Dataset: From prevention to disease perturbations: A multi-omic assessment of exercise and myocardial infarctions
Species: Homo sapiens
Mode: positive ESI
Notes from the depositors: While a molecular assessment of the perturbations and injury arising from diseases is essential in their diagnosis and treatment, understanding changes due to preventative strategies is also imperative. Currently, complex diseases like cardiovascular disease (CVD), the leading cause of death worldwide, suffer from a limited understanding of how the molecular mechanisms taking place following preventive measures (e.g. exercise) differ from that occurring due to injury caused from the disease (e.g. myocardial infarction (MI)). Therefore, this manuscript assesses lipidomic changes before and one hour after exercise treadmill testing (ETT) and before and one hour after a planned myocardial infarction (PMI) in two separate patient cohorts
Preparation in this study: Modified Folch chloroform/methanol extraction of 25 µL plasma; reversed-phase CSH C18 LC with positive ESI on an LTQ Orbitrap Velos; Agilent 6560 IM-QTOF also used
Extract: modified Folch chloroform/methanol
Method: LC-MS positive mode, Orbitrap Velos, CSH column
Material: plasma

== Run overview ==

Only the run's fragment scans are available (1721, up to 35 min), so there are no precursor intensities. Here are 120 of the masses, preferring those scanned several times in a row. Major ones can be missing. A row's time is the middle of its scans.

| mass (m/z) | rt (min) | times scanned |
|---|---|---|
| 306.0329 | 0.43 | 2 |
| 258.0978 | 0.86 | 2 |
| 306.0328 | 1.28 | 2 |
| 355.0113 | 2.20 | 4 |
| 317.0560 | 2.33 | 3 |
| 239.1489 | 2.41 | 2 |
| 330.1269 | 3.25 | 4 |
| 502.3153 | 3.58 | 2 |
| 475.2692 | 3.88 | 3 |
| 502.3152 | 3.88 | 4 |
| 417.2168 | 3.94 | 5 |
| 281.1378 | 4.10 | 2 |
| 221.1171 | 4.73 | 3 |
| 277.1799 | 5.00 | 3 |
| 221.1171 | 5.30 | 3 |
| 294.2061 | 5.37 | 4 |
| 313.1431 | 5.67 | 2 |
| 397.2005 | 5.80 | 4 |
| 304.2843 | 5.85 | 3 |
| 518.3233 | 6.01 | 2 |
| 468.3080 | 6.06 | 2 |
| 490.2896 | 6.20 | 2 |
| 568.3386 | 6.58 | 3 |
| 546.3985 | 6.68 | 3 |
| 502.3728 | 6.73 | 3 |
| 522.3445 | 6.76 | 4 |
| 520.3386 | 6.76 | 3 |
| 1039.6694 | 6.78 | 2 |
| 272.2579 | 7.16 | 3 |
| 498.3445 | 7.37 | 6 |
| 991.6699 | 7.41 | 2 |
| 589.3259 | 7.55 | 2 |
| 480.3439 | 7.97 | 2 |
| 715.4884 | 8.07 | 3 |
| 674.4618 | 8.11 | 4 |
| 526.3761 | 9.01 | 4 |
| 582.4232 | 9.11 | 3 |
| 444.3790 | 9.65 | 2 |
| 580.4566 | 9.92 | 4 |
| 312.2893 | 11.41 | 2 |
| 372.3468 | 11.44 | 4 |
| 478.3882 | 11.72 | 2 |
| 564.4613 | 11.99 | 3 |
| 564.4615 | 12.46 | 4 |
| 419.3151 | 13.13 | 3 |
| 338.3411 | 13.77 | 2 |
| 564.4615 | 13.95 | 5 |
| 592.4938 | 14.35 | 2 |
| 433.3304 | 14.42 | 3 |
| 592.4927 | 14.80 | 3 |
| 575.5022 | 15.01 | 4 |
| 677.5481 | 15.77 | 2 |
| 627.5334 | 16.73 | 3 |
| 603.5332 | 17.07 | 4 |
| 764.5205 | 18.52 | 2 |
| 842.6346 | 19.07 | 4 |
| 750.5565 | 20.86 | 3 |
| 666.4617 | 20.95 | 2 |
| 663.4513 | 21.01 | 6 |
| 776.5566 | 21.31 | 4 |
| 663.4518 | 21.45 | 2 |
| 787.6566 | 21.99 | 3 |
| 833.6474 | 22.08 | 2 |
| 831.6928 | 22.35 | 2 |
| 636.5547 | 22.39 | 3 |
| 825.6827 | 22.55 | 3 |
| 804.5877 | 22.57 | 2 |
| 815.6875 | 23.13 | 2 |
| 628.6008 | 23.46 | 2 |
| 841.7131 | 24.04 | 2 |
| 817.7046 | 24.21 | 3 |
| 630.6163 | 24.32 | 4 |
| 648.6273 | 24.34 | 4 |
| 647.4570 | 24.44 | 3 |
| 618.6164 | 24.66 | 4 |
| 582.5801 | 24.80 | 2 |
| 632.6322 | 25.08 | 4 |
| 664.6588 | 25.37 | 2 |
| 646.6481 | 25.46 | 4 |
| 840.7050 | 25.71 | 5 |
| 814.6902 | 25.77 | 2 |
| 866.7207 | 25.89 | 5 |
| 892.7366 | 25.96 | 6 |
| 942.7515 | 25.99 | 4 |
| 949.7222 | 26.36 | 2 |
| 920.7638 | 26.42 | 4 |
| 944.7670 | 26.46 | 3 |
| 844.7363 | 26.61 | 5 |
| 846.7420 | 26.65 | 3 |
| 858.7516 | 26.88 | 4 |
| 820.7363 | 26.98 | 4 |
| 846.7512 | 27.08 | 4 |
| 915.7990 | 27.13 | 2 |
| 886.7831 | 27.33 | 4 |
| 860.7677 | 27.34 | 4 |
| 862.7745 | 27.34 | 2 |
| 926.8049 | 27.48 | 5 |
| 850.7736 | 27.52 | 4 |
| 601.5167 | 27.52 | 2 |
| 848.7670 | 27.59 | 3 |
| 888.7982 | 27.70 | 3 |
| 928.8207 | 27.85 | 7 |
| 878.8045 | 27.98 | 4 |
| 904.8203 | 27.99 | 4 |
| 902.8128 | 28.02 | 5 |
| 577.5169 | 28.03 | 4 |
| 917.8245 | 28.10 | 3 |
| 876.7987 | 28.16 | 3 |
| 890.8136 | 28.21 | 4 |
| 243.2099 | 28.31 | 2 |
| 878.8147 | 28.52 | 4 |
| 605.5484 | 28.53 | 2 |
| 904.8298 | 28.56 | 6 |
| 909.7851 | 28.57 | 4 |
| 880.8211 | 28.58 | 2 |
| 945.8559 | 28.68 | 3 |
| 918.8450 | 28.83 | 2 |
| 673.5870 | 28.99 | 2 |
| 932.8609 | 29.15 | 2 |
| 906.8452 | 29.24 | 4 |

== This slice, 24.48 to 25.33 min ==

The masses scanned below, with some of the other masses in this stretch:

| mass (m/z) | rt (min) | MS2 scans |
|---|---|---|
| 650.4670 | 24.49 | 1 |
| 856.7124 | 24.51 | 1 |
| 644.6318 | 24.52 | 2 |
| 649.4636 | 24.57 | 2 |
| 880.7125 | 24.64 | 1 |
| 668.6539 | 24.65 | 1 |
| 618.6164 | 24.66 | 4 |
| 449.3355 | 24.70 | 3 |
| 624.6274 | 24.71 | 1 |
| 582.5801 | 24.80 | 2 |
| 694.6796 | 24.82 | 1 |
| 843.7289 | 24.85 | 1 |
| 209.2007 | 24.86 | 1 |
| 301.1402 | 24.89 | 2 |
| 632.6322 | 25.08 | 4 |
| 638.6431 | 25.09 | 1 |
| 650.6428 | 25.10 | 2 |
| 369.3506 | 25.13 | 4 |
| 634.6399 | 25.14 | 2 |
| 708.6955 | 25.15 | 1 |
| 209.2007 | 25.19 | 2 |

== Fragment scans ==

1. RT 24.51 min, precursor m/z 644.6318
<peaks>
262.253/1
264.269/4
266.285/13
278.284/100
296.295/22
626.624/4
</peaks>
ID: Ion formula C43H82NO2+; adduct and structure open.
Peak assignments:
  266.285: C18H36N+
  278.284: C19H36N+
  296.295: C19H38NO+

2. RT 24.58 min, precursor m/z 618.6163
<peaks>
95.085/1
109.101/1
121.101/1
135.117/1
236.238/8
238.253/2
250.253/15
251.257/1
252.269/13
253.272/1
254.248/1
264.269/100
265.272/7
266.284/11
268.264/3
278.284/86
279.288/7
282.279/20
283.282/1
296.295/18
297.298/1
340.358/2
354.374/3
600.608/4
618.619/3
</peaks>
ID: Lipid: Cer 41:1;O2 (C41H81NO3, [M+H-H2O]+).
Peak assignments:
  236.238: C16H30N+
  250.253: C17H32N+
  252.269: C17H34N+
  264.269: C18H34N+
  266.284: C18H36N+
  278.284: C19H36N+
  282.279: C18H36NO+
  296.295: C19H38NO+
  618.619: C41H80NO2+ (precursor)

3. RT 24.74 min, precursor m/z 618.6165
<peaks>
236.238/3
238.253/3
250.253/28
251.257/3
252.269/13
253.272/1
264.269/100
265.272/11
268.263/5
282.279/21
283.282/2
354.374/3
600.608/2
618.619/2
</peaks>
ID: ceramide; Cer 18:1;O2/23:0; C41H81NO3; [M+H-H2O]+.
Peak assignments:
  250.253: C17H32N+
  252.269: C17H34N+
  264.269: C18H34N+
  268.263: C17H34NO+
  282.279: C18H36NO+
  618.619: C41H80NO2+ (precursor)

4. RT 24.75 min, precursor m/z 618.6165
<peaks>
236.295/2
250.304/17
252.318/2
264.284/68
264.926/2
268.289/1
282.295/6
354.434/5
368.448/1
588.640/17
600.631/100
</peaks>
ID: Ion formula C41H80NO2+; adduct and structure open. A better scan would help confirm this. Some main peaks are unassigned, so the spectrum may be mixed.

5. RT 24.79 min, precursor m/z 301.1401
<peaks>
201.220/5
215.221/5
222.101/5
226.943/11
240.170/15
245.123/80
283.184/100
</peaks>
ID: Best ion formula, uncertain: C16H22NaO4+.

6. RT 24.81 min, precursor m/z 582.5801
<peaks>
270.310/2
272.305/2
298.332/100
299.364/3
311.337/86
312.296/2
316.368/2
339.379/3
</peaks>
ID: Best ion formula, uncertain: C37H76NO3+. A better scan would help confirm this.

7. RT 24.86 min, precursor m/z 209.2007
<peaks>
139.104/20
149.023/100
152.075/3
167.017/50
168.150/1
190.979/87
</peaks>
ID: Ion formula C13H25N2+; adduct and structure open. A better scan would help confirm this. Some main peaks are unassigned, so the spectrum may be mixed.

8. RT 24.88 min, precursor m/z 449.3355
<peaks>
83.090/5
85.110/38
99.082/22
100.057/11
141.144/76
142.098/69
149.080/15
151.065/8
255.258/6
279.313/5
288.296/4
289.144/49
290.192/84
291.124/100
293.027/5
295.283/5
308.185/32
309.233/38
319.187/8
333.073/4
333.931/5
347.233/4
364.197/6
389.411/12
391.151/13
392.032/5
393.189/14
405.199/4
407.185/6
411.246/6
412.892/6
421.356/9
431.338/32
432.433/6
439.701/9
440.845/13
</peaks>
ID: Best ion formula, uncertain: C26H45N2O4+. A better scan would help confirm this. Some main peaks are unassigned, so the spectrum may be mixed.

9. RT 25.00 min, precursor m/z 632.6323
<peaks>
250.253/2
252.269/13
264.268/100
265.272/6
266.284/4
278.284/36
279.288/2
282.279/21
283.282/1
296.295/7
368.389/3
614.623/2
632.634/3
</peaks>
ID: ceramide; Cer 42:1;O2; C42H83NO3; [M+H-H2O]+.
Peak assignments:
  252.269: C17H34N+
  264.268: C18H34N+
  266.284: C18H36N+
  278.284: C19H36N+
  282.279: C18H36NO+
  296.295: C19H38NO+
  632.634: C42H82NO2+ (precursor)

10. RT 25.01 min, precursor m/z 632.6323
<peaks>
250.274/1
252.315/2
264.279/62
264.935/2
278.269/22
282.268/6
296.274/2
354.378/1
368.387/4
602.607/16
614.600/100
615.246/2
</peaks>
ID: Best ion formula, uncertain: C42H82NO2+. A better scan would help confirm this.

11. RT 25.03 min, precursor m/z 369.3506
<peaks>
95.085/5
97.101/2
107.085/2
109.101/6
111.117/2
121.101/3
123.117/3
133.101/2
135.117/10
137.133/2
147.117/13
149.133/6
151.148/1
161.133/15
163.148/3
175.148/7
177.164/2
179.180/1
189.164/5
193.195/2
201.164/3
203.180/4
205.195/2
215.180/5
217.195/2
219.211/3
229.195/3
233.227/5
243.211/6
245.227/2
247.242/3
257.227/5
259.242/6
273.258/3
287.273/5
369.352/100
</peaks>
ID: Ion formula C27H45+; adduct and structure open. Likely class: Steroids and steroid derivatives.
Peak assignments:
  95.085: C7H11+
  97.101: C7H13+
  107.085: C8H11+
  109.101: C8H13+
  111.117: C8H15+
  121.101: C9H13+
  123.117: C9H15+
  133.101: C10H13+
  135.117: C10H15+
  137.133: C10H17+
  147.117: C11H15+
  149.133: C11H17+
  151.148: C11H19+
  161.133: C12H17+
  163.148: C12H19+
  175.148: C13H19+
  177.164: C13H21+
  179.180: C13H23+
  189.164: C14H21+
  193.195: C14H25+
  201.164: C15H21+
  203.180: C15H23+
  205.195: C15H25+
  215.180: C16H23+
  217.195: C16H25+
  219.211: C16H27+
  229.195: C17H25+
  233.227: C17H29+
  243.211: C18H27+
  245.227: C18H29+
  247.242: C18H31+
  257.227: C19H29+
  259.242: C19H31+
  273.258: C20H33+ (loss of C7H12)
  287.273: C21H35+ (loss of C6H10)
  369.352: C27H45+ (precursor)

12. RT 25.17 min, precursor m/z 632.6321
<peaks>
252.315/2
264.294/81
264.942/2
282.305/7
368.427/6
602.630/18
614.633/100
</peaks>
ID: Reads as inorganic or metal-containing ion.

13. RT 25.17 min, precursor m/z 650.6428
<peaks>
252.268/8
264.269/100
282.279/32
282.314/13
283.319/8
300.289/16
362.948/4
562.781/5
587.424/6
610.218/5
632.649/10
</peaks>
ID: Level 3: Cer 18:1;O2/24:0 | C42H83NO3 | [M+H]+.
Peak assignments:
  252.268: C17H34N+
  264.269: C18H34N+
  282.279: C18H36NO+
  282.314: C19H40N+
  300.289: C18H38NO2+

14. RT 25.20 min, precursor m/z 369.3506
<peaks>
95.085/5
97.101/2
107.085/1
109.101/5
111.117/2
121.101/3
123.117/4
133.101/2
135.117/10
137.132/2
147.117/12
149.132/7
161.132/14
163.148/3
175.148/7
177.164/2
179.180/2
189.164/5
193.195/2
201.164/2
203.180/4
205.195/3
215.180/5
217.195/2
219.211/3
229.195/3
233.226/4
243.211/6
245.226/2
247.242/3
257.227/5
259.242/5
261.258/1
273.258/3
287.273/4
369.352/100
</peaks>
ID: Ion formula C27H45+; adduct and structure open.
Peak assignments:
  95.085: C7H11+
  97.101: C7H13+
  107.085: C8H11+
  109.101: C8H13+
  111.117: C8H15+
  121.101: C9H13+
  123.117: C9H15+
  133.101: C10H13+
  135.117: C10H15+
  137.132: C10H17+
  147.117: C11H15+
  149.132: C11H17+
  161.132: C12H17+
  163.148: C12H19+
  175.148: C13H19+
  177.164: C13H21+
  179.180: C13H23+
  189.164: C14H21+
  193.195: C14H25+
  201.164: C15H21+
  203.180: C15H23+
  205.195: C15H25+
  215.180: C16H23+
  217.195: C16H25+
  219.211: C16H27+
  229.195: C17H25+
  233.226: C17H29+
  243.211: C18H27+
  245.226: C18H29+
  247.242: C18H31+
  257.227: C19H29+
  259.242: C19H31+
  261.258: C19H33+
  273.258: C20H33+ (loss of C7H12)
  287.273: C21H35+ (loss of C6H10)
  369.352: C27H45+ (precursor)

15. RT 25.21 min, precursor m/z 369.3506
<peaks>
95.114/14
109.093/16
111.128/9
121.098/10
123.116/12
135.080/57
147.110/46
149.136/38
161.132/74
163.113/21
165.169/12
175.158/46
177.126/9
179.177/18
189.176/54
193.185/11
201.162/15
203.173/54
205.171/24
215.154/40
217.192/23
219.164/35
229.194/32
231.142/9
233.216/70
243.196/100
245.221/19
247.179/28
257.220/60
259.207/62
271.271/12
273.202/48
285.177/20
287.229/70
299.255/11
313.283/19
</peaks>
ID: Best ion formula, uncertain: C27H45+. A better scan would help confirm this. Some main peaks are unassigned, so the spectrum may be mixed.

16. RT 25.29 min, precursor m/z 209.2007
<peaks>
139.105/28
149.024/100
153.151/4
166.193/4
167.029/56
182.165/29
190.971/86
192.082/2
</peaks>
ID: Ion formula C13H25N2+; adduct and structure open. A better scan would help confirm this. Some main peaks are unassigned, so the spectrum may be mixed.

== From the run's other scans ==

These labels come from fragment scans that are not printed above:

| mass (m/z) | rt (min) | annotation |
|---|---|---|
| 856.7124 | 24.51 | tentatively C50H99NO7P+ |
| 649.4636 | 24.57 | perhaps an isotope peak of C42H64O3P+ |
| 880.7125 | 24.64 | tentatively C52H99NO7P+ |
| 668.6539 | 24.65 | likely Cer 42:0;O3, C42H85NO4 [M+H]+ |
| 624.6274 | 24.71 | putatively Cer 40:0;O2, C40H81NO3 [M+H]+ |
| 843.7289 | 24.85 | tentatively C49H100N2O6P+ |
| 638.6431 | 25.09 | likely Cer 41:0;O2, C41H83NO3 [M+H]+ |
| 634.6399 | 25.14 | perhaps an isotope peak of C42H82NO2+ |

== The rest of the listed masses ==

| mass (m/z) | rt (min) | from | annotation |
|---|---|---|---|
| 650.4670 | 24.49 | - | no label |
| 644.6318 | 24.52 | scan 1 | C43H82NO2+ |
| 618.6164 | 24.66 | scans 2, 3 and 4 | Cer 41:1;O2, C41H81NO3 [M+H-H2O]+ |
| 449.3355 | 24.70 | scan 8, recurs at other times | tentatively C26H45N2O4+ (the spectrum may be mixed) (perhaps background, or a peak's tail) |
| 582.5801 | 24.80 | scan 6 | tentatively C37H76NO3+ |
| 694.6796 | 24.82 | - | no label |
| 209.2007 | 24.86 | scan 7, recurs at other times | probably C13H25N2+ (the spectrum may be mixed) (perhaps background, or a peak's tail) |
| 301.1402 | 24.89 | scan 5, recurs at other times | tentatively C16H22NaO4+ (perhaps background, or a peak's tail) |
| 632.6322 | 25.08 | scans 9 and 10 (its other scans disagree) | Cer 42:1;O2, C42H83NO3 [M+H-H2O]+ |
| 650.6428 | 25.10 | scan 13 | Cer 18:1;O2/24:0, C42H83NO3 [M+H]+ |
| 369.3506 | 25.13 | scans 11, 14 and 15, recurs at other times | C27H45+ (perhaps background, or a peak's tail) |
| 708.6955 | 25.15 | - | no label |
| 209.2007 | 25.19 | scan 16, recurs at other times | probably C13H25N2+ (the spectrum may be mixed) (perhaps background, or a peak's tail) |